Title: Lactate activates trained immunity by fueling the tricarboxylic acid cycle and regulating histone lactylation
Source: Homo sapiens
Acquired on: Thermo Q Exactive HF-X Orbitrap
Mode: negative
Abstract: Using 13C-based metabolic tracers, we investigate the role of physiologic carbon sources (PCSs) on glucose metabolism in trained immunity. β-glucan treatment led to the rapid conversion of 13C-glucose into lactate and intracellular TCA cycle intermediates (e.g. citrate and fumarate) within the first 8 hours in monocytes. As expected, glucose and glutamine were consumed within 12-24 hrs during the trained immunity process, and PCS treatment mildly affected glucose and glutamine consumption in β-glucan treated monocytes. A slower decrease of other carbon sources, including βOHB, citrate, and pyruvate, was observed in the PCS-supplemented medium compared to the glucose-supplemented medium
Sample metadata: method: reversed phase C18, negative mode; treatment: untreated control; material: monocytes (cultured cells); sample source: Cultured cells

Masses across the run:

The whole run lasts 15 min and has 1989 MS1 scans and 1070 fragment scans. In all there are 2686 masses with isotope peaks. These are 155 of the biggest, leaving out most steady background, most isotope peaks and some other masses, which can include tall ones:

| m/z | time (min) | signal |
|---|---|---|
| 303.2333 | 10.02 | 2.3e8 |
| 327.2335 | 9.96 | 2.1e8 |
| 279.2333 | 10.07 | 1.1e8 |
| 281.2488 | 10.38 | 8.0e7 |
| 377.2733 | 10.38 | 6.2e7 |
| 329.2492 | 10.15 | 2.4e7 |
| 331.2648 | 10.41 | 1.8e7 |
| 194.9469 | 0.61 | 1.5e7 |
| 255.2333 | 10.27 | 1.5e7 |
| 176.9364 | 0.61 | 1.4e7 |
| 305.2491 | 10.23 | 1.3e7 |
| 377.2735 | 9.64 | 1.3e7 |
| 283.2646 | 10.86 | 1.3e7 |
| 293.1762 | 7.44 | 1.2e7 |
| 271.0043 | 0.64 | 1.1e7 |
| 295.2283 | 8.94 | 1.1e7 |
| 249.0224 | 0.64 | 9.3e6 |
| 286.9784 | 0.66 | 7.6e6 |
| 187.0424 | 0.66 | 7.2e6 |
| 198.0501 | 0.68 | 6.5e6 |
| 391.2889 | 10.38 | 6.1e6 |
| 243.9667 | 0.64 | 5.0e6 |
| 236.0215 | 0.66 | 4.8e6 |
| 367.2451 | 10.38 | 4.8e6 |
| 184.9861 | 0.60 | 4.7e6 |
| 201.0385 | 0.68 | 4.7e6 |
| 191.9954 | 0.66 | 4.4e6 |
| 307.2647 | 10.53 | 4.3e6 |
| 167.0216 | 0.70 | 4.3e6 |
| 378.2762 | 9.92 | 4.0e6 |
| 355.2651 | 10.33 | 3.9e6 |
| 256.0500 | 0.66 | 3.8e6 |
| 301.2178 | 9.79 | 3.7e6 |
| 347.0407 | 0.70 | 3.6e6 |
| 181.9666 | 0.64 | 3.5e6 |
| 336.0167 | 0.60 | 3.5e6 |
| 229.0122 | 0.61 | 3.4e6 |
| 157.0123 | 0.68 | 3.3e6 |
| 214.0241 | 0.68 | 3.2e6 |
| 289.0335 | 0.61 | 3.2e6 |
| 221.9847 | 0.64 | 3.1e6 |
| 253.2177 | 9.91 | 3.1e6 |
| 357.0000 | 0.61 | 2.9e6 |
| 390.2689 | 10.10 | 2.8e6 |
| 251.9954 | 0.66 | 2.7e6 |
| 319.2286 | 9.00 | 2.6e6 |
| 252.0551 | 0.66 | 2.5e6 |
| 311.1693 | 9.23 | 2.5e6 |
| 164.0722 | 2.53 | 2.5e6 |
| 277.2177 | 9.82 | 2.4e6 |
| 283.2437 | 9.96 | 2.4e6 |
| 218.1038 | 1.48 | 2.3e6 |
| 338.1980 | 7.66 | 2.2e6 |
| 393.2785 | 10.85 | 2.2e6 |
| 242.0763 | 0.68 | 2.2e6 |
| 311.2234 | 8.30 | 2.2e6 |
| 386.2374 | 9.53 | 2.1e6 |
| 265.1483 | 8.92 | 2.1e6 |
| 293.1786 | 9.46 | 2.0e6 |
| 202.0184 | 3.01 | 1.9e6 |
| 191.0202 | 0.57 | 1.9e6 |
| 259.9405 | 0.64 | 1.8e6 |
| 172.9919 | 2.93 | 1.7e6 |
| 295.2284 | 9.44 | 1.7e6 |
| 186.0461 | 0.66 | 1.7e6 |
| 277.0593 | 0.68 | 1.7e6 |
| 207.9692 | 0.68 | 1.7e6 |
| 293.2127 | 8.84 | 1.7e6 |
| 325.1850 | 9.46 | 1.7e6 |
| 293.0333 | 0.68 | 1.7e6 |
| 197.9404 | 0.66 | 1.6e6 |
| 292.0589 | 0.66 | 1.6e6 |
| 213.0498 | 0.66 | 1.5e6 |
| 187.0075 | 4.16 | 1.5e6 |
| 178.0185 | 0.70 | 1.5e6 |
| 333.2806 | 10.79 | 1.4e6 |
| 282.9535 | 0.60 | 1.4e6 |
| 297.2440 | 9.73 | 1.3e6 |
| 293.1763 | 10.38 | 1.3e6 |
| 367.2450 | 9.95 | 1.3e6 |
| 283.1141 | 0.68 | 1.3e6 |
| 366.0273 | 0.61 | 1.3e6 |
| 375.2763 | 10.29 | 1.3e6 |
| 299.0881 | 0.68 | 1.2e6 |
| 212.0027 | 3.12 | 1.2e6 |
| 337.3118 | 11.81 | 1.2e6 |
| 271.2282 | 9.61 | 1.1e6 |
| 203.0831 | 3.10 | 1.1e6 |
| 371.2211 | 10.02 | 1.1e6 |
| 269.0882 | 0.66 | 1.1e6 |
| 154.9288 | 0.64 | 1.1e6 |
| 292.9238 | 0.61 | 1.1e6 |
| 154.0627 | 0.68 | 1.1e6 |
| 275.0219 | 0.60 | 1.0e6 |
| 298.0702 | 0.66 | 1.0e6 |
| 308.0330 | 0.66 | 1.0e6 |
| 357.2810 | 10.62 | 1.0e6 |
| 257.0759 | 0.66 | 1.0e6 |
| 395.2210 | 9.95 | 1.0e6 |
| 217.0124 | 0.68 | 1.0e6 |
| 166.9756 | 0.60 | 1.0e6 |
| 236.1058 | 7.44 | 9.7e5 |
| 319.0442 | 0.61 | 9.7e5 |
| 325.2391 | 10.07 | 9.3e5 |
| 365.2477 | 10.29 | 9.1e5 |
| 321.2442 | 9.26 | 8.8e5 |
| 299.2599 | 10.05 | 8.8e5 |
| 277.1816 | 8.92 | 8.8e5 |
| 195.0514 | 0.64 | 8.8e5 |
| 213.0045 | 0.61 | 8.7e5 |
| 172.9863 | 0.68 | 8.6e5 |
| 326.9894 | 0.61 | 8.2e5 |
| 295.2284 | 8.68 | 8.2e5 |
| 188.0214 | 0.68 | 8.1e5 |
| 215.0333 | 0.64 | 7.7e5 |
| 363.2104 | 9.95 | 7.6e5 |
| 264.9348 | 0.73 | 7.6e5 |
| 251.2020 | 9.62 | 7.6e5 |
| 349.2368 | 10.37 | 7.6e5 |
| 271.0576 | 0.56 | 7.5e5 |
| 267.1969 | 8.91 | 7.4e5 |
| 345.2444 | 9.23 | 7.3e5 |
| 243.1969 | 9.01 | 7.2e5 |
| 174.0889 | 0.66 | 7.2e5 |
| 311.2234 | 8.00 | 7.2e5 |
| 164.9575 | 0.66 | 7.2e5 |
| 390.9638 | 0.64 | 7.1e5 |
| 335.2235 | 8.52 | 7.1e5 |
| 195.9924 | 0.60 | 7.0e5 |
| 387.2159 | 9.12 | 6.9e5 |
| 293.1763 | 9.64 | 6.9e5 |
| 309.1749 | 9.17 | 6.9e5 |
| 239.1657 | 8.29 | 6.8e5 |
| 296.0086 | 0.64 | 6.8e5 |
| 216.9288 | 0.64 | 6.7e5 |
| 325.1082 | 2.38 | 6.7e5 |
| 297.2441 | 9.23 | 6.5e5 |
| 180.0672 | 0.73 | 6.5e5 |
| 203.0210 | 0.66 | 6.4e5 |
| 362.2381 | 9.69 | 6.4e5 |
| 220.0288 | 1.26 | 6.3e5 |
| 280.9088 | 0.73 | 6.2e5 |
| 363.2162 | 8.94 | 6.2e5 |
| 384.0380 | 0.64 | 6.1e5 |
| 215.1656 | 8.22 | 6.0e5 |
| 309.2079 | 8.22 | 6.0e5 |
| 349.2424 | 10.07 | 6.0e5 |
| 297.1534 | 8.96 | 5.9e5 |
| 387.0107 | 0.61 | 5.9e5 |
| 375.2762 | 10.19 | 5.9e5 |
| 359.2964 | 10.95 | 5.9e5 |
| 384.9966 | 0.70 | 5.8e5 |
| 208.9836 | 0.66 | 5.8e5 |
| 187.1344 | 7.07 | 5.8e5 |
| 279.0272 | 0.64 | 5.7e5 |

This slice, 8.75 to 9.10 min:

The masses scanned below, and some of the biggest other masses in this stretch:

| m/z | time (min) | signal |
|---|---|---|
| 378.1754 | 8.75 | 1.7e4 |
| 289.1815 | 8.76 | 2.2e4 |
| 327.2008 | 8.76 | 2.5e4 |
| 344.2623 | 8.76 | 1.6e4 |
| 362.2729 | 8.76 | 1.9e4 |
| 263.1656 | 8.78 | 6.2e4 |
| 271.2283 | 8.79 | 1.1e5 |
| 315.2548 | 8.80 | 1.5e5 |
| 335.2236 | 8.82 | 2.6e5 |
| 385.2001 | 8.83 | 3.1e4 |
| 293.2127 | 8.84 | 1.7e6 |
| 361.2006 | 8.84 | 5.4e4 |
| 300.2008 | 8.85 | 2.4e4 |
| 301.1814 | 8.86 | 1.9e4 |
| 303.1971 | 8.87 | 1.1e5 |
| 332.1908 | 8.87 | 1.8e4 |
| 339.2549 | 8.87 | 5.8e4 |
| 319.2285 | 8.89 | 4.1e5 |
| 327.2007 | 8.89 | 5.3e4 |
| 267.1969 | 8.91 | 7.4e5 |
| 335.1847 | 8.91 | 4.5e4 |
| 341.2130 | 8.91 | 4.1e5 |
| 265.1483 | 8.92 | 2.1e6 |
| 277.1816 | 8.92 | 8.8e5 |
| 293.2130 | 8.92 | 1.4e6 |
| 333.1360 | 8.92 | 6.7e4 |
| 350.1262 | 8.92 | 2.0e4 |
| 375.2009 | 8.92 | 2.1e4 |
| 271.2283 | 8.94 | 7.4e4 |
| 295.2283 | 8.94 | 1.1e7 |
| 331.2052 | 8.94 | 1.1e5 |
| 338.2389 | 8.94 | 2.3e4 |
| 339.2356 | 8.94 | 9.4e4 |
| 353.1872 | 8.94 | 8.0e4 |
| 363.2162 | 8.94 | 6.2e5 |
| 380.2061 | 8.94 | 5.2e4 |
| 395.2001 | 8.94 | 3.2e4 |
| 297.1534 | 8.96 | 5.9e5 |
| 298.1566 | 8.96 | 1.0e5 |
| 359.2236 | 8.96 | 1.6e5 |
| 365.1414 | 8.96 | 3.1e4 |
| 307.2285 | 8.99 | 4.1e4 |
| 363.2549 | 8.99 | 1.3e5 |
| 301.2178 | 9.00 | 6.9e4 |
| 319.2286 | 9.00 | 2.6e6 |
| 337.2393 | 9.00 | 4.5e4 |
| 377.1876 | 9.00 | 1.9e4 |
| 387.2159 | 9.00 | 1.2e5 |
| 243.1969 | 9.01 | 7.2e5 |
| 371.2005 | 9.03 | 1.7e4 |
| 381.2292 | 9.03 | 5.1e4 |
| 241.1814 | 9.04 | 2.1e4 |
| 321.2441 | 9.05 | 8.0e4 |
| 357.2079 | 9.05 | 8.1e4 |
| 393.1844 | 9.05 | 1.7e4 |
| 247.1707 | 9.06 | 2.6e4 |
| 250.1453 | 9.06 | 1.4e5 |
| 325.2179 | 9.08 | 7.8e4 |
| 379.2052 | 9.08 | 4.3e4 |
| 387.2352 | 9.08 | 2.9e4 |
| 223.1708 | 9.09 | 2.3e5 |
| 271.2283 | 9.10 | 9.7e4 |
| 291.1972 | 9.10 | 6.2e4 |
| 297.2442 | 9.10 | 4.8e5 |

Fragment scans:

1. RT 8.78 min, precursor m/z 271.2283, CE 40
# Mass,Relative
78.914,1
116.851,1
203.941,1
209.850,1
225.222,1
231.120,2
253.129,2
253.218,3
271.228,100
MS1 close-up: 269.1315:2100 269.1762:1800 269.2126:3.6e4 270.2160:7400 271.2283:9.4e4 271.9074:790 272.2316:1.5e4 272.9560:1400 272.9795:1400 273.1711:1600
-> Ion formula C16H31O3-; adduct and structure open.

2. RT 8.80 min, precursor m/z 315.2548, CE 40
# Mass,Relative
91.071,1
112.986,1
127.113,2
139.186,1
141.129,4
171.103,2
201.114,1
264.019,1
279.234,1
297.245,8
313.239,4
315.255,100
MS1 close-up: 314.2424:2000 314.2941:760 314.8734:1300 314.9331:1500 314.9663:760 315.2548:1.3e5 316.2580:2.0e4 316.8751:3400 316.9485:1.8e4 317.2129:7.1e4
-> Putatively 9,10-Dihydroxystearic acid (C18H36O4, [M-H]-): C(CCCCCC)CC(O)C(O)CCCCCCCC(=O)O Lipid shorthand: FA 18:0;O2. Chain isomers are possible.
Assigned peaks: 127.113: C8H15O-; 141.129: C9H17O-; 171.103: C9H15O3-; 201.114: C10H17O4-; 279.234: C18H31O2- (loss of 2 H2O); 297.245: C18H33O3- (loss of H2O); 315.255: precursor

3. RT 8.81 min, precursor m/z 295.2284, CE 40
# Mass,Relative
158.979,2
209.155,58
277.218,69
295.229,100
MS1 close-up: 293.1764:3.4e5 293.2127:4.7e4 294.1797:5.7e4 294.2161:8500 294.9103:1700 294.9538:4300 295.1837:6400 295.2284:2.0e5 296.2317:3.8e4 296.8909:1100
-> C18H31O3-; most likely C18H32O3 as [M-H]-. No structure assigned. Confidence 0.97.
Assigned peaks: 209.155: C13H21O2- (loss of C5H10O); 277.218: C18H29O2- (loss of H2O); 295.229: precursor

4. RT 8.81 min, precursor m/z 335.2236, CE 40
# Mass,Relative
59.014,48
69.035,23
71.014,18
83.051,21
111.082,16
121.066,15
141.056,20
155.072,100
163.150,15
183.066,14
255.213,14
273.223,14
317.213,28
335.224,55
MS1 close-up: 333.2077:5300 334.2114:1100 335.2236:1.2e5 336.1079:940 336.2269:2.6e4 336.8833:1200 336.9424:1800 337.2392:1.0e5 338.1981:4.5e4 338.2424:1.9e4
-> Ion formula C20H31O4-; adduct and structure open. Confidence 1.00. Likely class: Fatty Acyls.
Assigned peaks: 59.014: C2H3O2-; 69.035: C4H5O-; 71.014: C3H3O2-; 83.051: C5H7O-; 111.082: C7H11O-; 121.066: C8H9O-; 141.056: C7H9O3-; 155.072: C8H11O3-; 163.150: C12H19-; 183.066: C9H11O4-; 255.213: C19H27- (loss of CH4O4); 273.223: C19H29O- (loss of CH2O3); 317.213: C20H29O3- (loss of H2O); 335.224: precursor

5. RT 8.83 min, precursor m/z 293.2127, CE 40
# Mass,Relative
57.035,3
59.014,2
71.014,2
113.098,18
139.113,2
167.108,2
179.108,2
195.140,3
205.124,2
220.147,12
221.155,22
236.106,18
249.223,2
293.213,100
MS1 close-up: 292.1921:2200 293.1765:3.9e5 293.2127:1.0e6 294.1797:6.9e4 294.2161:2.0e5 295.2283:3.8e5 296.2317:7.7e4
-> Ion formula C18H29O3-; adduct and structure open. Confidence 1.00.
Assigned peaks: 57.035: C3H5O-; 59.014: C2H3O2-; 71.014: C3H3O2-; 113.098: C7H13O-; 139.113: C9H15O-; 167.108: C10H15O2-; 179.108: C11H15O2-; 195.140: C12H19O2- (loss of C6H10O); 205.124: C13H17O2- (loss of C5H12O); 220.147: C14H20O2-•; 221.155: C14H21O2- (loss of C4H8O); 249.223: C17H29O- (loss of CO2); 293.213: precursor

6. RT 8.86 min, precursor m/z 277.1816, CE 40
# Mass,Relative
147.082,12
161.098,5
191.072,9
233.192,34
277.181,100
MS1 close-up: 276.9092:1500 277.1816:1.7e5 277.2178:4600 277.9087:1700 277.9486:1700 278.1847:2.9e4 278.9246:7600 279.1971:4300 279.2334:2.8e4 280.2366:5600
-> Ion formula C17H25O3-; adduct and structure open. Confidence 1.00. Likely class: Benzene and substituted derivatives. May be an in-source fragment.
Assigned peaks: 147.082: C10H11O-; 161.098: C11H13O-; 191.072: C11H11O3- (loss of C6H14); 233.192: C16H25O- (loss of CO2); 277.181: precursor

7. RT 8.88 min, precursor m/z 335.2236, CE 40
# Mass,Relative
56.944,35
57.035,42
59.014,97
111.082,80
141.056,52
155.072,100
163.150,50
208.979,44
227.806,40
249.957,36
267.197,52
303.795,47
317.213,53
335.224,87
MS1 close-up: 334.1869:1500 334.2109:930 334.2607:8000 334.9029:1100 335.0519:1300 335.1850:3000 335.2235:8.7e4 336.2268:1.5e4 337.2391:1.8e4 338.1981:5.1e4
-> Ion formula C20H31O4-; adduct and structure open. Confidence 0.94.
Assigned peaks: 57.035: C3H5O-; 59.014: C2H3O2-; 111.082: C7H11O-; 141.056: C7H9O3-; 155.072: C8H11O3-; 163.150: C12H19-; 267.197: C16H27O3- (loss of C4H4O); 317.213: C20H29O3- (loss of H2O); 335.224: precursor

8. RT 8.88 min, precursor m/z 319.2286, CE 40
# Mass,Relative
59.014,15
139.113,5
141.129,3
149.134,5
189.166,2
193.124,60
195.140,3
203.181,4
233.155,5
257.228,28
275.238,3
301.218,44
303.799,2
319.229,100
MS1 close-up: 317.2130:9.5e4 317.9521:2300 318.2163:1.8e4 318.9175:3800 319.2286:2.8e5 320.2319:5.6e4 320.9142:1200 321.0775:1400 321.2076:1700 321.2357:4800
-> C20H31O3-; most likely C20H32O3 as [M-H]-. No structure assigned. Confidence 0.98.
Assigned peaks: 59.014: C2H3O2-; 139.113: C9H15O-; 141.129: C9H17O-; 149.134: C11H17-; 193.124: C12H17O2-; 195.140: C12H19O2-; 203.181: C15H23-; 233.155: C15H21O2- (loss of C5H10O); 257.228: C19H29- (loss of CH2O3); 275.238: C19H31O- (loss of CO2); 301.218: C20H29O2- (loss of H2O); 319.229: precursor

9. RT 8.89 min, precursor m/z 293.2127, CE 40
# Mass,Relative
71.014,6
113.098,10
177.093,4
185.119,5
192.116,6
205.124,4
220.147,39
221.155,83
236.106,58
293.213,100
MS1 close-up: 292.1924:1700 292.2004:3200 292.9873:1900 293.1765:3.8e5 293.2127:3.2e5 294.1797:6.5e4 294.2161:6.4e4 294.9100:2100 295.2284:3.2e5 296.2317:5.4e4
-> C18H29O3-; most likely C18H30O3 as [M-H]-. No structure assigned. Confidence 0.98.
Assigned peaks: 71.014: C3H3O2-; 113.098: C7H13O-; 177.093: C11H13O2-; 185.119: C10H17O3-; 205.124: C13H17O2- (loss of C5H12O); 220.147: C14H20O2-•; 221.155: C14H21O2- (loss of C4H8O); 293.213: precursor

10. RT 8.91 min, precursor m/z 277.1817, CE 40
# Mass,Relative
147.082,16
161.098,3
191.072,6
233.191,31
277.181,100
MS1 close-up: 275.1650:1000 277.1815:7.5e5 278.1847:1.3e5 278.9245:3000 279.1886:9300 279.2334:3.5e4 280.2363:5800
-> C17H25O3-; most likely C17H26O3 as [M-H]-. No structure assigned. Confidence 1.00. Likely class: Benzene and substituted derivatives.
Assigned peaks: 147.082: C10H11O-; 161.098: C11H13O-; 191.072: C11H11O3- (loss of C6H14); 233.191: C16H25O- (loss of CO2); 277.181: precursor

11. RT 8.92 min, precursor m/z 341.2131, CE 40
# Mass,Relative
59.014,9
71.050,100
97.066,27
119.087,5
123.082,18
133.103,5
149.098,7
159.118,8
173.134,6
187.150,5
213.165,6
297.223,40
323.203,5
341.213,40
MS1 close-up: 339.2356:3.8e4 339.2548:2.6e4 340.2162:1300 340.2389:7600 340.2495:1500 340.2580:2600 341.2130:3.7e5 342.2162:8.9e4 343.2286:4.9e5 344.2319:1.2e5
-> C22H29O3-; most likely C22H30O3 as [M-H]-. No structure assigned. Confidence 0.91.
Assigned peaks: 59.014: C2H3O2-; 71.050: C4H7O-; 97.066: C6H9O-; 119.087: C9H11-; 123.082: C8H11O-; 133.103: C10H13-; 149.098: C10H13O-; 159.118: C12H15-; 173.134: C13H17-; 187.150: C14H19-; 213.165: C16H21-; 297.223: C21H29O- (loss of CO2); 323.203: C22H27O2- (loss of H2O); 341.213: precursor

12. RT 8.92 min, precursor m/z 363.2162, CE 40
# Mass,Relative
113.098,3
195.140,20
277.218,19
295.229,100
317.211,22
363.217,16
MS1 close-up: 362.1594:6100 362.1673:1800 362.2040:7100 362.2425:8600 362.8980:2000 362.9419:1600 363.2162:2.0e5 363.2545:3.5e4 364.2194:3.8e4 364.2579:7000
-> Appears at about the same time as scan 3, and the two masses fit one molecule, C18H32O3, as [M-H]- there and [M-H+HCOONa]- here. So this ion is probably C19H32NaO5-.
Assigned peaks: 195.140: C12H19O2-; 277.218: C18H29O2- (loss of CH3NaO3); 295.229: C18H31O3- (loss of CHNaO2); 317.211: C18H30NaO3- (loss of CH2O2); 363.217: precursor

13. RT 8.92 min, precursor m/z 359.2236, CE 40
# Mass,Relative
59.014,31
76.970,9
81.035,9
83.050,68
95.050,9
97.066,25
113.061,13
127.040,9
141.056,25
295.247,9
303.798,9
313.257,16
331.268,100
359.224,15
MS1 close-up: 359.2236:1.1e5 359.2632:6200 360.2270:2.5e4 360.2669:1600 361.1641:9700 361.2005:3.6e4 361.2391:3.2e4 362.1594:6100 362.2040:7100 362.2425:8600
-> Tentative composition C22H31O4-. Confidence 0.51.
Assigned peaks: 59.014: C2H3O2-; 81.035: C5H5O-; 83.050: C5H7O-; 95.050: C6H7O-; 97.066: C6H9O-; 113.061: C6H9O2-; 127.040: C6H7O3-; 141.056: C7H9O3-; 359.224: precursor

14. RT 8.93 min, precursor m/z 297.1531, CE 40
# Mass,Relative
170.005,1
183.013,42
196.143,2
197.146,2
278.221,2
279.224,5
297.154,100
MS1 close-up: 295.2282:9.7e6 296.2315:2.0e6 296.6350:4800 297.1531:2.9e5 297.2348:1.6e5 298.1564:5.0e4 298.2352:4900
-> C16H25O3S-; most likely C16H26O3S as [M-H]-. No structure assigned. Confidence 0.96.
Chance of each structure for C16H26O3S [M-H]-: 4-decan-3-ylbenzenesulfonic acid, CCCCCCCC(CC)c1ccc(S(=O)(=O)O)cc1: 0.18; 4-decan-2-ylbenzenesulfonic acid, CCCCCCCCC(C)c1ccc(S(=O)(=O)O)cc1: 0.07; 4-decylbenzenesulfonic acid, CCCCCCCCCCc1ccc(S(=O)(=O)O)cc1: 0.05; 4-decan-5-ylbenzenesulfonic acid, CCCCCC(CCCC)c1ccc(S(=O)(=O)O)cc1: 0.04; C10-LAS, CCCCCCC(CCC)c1ccc(S(=O)(=O)O)cc1: 0.04; not listed: 0.62
Assigned peaks: 183.013: C8H7O3S-; 297.154: precursor

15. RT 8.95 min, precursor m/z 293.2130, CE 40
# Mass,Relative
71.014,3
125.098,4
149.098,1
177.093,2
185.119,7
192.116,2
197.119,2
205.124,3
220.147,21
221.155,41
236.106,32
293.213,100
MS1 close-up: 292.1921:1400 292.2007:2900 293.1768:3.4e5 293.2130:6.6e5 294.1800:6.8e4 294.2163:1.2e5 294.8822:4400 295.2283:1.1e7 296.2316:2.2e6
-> C18H29O3-; most likely C18H30O3 as [M-H]-. No structure assigned. Confidence 0.95.
Assigned peaks: 71.014: C3H3O2-; 125.098: C8H13O-; 177.093: C11H13O2-; 185.119: C10H17O3-; 197.119: C11H17O3- (loss of C7H12); 205.124: C13H17O2- (loss of C5H12O); 220.147: C14H20O2-•; 221.155: C14H21O2- (loss of C4H8O); 293.213: precursor

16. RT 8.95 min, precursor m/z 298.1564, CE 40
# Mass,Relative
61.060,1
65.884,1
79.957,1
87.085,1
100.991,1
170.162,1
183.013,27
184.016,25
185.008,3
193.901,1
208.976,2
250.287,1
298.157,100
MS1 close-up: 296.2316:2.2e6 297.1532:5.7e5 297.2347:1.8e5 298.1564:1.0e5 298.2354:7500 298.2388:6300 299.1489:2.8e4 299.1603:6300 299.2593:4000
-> Ion formula C16H25O3S-; adduct and structure open. The selected precursor is its M+1 isotope peak.

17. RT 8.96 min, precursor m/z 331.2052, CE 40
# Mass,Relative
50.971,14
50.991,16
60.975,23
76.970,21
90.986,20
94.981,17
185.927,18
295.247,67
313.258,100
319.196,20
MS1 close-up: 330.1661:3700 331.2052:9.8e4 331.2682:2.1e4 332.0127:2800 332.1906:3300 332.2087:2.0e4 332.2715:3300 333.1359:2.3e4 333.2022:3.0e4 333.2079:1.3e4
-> Comes out with scan 3, and together they fit one molecule, C18H32O3, as [M-H]- there and [M+Cl]- here. The ion is then C18H32ClO3-.

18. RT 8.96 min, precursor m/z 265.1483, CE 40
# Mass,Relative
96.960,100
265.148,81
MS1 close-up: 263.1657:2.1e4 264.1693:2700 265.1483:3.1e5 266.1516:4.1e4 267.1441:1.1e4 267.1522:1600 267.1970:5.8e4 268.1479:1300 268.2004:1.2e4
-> [M-H]- of C12H26O4S; probably Dodecyl sulfate, CCCCCCCCCCCCOS(=O)(=O)O or a near isomer. Confidence 0.71.
Assigned peaks: 96.960: HO4S-; 265.148: precursor

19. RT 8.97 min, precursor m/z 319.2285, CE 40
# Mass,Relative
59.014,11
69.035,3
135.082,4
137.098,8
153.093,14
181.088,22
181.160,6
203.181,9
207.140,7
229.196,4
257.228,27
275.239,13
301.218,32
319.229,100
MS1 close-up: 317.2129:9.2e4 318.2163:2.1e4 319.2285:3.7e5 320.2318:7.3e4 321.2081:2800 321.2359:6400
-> Ion formula C20H31O3-; adduct and structure open. Confidence 1.00.
Assigned peaks: 59.014: C2H3O2-; 69.035: C4H5O-; 135.082: C9H11O-; 137.098: C9H13O-; 153.093: C9H13O2-; 181.088: C10H13O3-; 181.160: C12H21O-; 203.181: C15H23-; 207.140: C13H19O2-; 229.196: C17H25- (loss of C3H6O3); 257.228: C19H29- (loss of CH2O3); 275.239: C19H31O- (loss of CO2); 301.218: C20H29O2- (loss of H2O); 319.229: precursor

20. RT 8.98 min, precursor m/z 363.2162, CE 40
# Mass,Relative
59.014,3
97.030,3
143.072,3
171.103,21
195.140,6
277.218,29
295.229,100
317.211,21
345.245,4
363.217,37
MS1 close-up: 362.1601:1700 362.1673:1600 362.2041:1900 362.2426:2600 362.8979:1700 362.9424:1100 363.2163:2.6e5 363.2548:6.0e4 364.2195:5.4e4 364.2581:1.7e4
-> Comes out with scan 3, and the two masses fit one molecule, C18H32O3, as [M-H]- there and [M-H+HCOONa]- here. The ion is then C19H32NaO5-.
Assigned peaks: 171.103: C9H15O3-; 195.140: C12H19O2-; 277.218: C18H29O2- (loss of CH3NaO3); 295.229: C18H31O3- (loss of CHNaO2); 317.211: C18H30NaO3- (loss of CH2O2); 363.217: precursor

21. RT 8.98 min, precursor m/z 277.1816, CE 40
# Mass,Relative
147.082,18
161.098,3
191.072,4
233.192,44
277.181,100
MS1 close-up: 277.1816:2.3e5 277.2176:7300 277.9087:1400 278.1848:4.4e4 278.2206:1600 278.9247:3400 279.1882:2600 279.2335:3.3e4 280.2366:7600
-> C17H25O3-; most likely C17H26O3 as [M-H]-. No structure assigned. Confidence 1.00.
Assigned peaks: 147.082: C10H11O-; 161.098: C11H13O-; 191.072: C11H11O3- (loss of C6H14); 233.192: C16H25O- (loss of CO2); 277.181: precursor

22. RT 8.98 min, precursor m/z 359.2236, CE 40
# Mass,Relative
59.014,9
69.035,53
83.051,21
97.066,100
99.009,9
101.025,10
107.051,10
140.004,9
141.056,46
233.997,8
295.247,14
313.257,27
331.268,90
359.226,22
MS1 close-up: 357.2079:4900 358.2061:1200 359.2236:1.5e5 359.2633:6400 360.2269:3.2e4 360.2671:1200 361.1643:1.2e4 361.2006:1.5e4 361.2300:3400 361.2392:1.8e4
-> Ion formula C22H31O4-; adduct and structure open. Another ion of the same compound would help confirm this. Confidence 0.97.
Assigned peaks: 59.014: C2H3O2-; 69.035: C4H5O-; 83.051: C5H7O-; 97.066: C6H9O-; 99.009: C4H3O3-; 101.025: C4H5O3-; 107.051: C7H7O-; 141.056: C7H9O3-; 359.226: precursor

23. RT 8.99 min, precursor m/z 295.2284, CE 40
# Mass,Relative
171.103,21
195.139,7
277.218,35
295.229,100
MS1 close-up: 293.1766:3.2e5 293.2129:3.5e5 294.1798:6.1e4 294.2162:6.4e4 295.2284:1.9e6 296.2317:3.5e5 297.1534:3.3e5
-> Ion formula C18H31O3-; adduct and structure open. Confidence 1.00.
Assigned peaks: 171.103: C9H15O3-; 195.139: C12H19O2-; 277.218: C18H29O2- (loss of H2O); 295.229: precursor

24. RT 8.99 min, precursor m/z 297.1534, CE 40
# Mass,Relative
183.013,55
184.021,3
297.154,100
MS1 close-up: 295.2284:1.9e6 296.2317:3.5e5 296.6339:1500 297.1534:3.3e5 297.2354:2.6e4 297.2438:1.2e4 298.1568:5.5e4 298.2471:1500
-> C16H25O3S-; most likely C16H26O3S as [M-H]-. No structure assigned. Confidence 1.00.
Chance of each structure for C16H26O3S [M-H]-: 4-decan-3-ylbenzenesulfonic acid, CCCCCCCC(CC)c1ccc(S(=O)(=O)O)cc1: 0.19; 4-decan-2-ylbenzenesulfonic acid, CCCCCCCCC(C)c1ccc(S(=O)(=O)O)cc1: 0.07; 4-decylbenzenesulfonic acid, CCCCCCCCCCc1ccc(S(=O)(=O)O)cc1: 0.05; 4-decan-5-ylbenzenesulfonic acid, CCCCCC(CCCC)c1ccc(S(=O)(=O)O)cc1: 0.04; C10-LAS, CCCCCCC(CCC)c1ccc(S(=O)(=O)O)cc1: 0.04; not listed: 0.61
Assigned peaks: 183.013: C8H7O3S-; 297.154: precursor

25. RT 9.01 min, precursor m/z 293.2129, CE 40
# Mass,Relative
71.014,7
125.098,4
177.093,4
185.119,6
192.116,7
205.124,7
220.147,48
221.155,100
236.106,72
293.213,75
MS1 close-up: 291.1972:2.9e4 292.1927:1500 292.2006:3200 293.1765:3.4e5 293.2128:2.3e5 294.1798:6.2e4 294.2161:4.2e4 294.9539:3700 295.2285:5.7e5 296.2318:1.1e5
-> C18H29O3-; most likely C18H30O3 as [M-H]-. No structure assigned. Confidence 0.95.
Assigned peaks: 71.014: C3H3O2-; 177.093: C11H13O2-; 185.119: C10H17O3-; 205.124: C13H17O2- (loss of C5H12O); 220.147: C14H20O2-•; 221.155: C14H21O2- (loss of C4H8O); 293.213: precursor

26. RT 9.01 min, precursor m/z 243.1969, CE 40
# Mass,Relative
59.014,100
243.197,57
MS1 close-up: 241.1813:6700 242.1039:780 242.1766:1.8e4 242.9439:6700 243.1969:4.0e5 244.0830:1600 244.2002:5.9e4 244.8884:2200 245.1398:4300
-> Ion formula C14H27O3-; adduct and structure open. Confidence 1.00. Likely class: Fatty Acyls.
Assigned peaks: 59.014: C2H3O2-; 243.197: precursor

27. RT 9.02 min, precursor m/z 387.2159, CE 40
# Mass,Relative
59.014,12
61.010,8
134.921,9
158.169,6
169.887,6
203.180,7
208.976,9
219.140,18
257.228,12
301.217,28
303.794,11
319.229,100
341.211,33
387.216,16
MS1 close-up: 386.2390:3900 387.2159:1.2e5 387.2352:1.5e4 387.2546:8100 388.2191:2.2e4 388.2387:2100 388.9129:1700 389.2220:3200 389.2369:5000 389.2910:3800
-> Elutes with scan 19, and together they fit one molecule, C20H32O3, as [M-H]- there and [M-H+HCOONa]- here. That would make the ion C21H32NaO5-.
Assigned peaks: 59.014: C2H3O2-; 219.140: C14H19O2-; 257.228: C19H29-; 319.229: C20H31O3- (loss of CHNaO2); 341.211: C20H30NaO3- (loss of CH2O2); 387.216: precursor

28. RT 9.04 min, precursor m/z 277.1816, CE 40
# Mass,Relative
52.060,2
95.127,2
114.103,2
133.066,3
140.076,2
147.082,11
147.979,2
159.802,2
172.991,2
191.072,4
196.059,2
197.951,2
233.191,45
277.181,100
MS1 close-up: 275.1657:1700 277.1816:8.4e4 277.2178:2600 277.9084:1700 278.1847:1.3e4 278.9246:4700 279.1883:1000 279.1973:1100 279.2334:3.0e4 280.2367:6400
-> C17H25O3-; most likely C17H26O3 as [M-H]-. No structure assigned. Confidence 0.96.
Assigned peaks: 133.066: C9H9O-; 147.082: C10H11O-; 191.072: C11H11O3- (loss of C6H14); 233.191: C16H25O- (loss of CO2); 277.181: precursor

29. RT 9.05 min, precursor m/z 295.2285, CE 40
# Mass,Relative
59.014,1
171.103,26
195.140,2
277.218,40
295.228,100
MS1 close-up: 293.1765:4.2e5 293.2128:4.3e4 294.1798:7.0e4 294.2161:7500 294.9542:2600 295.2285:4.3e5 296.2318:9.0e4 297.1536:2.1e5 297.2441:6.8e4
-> Ion formula C18H31O3-; adduct and structure open. Confidence 1.00.
Assigned peaks: 171.103: C9H15O3-; 195.140: C12H19O2-; 277.218: C18H29O2- (loss of H2O); 295.228: precursor

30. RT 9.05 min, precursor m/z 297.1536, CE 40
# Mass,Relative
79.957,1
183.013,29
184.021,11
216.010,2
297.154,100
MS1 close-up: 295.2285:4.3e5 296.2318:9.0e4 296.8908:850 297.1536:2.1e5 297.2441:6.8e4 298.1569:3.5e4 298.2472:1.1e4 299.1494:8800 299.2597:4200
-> C16H25O3S-; most likely C16H26O3S as [M-H]-. No structure assigned. Confidence 0.98.
Chance of each structure for C16H26O3S [M-H]-: 4-decan-3-ylbenzenesulfonic acid, CCCCCCCC(CC)c1ccc(S(=O)(=O)O)cc1: 0.19; 4-decan-2-ylbenzenesulfonic acid, CCCCCCCCC(C)c1ccc(S(=O)(=O)O)cc1: 0.07; 4-decylbenzenesulfonic acid, CCCCCCCCCCc1ccc(S(=O)(=O)O)cc1: 0.05; 4-decan-5-ylbenzenesulfonic acid, CCCCCC(CCCC)c1ccc(S(=O)(=O)O)cc1: 0.04; C10-LAS, CCCCCCC(CCC)c1ccc(S(=O)(=O)O)cc1: 0.04; not listed: 0.61
Assigned peaks: 183.013: C8H7O3S-; 184.021: C8H8O3S-•; 297.154: precursor

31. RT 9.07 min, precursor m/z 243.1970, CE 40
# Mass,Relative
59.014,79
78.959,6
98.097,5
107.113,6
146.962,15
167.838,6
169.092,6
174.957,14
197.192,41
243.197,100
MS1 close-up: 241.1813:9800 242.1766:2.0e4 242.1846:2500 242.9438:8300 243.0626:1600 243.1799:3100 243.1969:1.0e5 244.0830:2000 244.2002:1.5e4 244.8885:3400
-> Ion formula C14H27O3-; adduct and structure open. Confidence 1.00.
Assigned peaks: 59.014: C2H3O2-; 197.192: C13H25O- (loss of CH2O2); 243.197: precursor

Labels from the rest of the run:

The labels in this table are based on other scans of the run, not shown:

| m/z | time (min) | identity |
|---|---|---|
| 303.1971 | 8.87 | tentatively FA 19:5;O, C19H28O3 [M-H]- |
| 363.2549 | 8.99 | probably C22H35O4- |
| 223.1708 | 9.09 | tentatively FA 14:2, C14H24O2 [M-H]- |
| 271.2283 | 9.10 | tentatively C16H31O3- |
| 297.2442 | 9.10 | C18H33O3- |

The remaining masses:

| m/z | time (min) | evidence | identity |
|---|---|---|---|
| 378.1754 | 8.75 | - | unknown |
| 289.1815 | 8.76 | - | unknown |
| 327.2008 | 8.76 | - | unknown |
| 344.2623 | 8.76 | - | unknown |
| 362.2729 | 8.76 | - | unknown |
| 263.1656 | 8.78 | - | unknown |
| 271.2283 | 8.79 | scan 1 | probably C16H31O3- |
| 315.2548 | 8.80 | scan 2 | putatively 9,10-Dihydroxystearic acid or an isomer, C18H36O4 [M-H]- |
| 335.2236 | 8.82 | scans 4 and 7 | C20H31O4- |
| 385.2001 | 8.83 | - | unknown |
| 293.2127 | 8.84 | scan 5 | C18H29O3- |
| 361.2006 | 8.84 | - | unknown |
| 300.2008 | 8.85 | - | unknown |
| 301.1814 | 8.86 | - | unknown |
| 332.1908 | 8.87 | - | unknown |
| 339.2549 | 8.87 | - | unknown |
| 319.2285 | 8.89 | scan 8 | probably C20H32O3 [M-H]- |
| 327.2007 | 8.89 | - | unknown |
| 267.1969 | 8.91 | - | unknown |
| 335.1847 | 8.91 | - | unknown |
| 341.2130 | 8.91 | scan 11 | probably C22H30O3 [M-H]- |
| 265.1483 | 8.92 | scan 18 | likely Dodecyl sulfate or an isomer, C12H26O4S [M-H]-, usually a lab contaminant |
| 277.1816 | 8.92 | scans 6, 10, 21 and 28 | probably C17H26O3 [M-H]- |
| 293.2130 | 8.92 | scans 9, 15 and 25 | probably C18H30O3 [M-H]- |
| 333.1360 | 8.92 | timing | probably [M-H+HCOONa]- of the molecule that gives 265.1483 (likely Dodecyl sulfate or an isomer), usually a lab contaminant |
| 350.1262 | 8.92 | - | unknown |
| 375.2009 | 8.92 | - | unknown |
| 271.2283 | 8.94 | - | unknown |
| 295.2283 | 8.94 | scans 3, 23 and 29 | probably C18H32O3 [M-H]- |
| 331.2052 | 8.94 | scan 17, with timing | probably [M+Cl]- of the molecule that gives 295.2283 (C18H32O3) |
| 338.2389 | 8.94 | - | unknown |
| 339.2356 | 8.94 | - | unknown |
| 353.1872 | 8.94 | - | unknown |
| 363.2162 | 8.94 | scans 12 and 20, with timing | probably [M-H+HCOONa]- of the molecule that gives 295.2283 (C18H32O3) |
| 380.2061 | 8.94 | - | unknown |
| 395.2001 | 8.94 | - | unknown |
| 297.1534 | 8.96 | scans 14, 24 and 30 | probably C16H26O3S [M-H]- |
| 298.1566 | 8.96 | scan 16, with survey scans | probably an isotope peak of 297.1534 |
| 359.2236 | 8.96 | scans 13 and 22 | tentatively C22H31O4- |
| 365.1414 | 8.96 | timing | probably [M-H+HCOONa]- of the molecule that gives 297.1534 (C16H26O3S) |
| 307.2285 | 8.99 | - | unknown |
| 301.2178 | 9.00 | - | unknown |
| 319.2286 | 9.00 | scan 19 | C20H31O3- |
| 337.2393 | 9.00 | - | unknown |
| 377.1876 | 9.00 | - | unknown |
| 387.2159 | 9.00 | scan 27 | probably C21H32NaO5- |
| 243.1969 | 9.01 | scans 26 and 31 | C14H27O3- |
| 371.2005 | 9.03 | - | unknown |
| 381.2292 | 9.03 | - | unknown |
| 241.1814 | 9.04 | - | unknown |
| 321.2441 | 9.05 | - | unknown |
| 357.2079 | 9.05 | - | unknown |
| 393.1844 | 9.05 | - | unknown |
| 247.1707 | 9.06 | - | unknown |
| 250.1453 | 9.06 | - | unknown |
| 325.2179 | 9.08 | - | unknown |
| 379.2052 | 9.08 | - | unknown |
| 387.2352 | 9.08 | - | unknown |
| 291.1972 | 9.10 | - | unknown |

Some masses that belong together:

- At 8.92 min, 2 masses probably come from one molecule, likely Dodecyl sulfate or an isomer (C12H26O4S), usually a lab contaminant: 265.1483 [M-H]- and 333.1360 [M-H+HCOONa]-.
- At 8.94 min, 3 masses probably come from one molecule, C18H32O3: 295.2283 [M-H]-, 331.2052 [M+Cl]- and 363.2162 [M-H+HCOONa]-.
- At 8.96 min, 2 masses probably come from one molecule, C16H26O3S: 297.1534 [M-H]- and 365.1414 [M-H+HCOONa]-.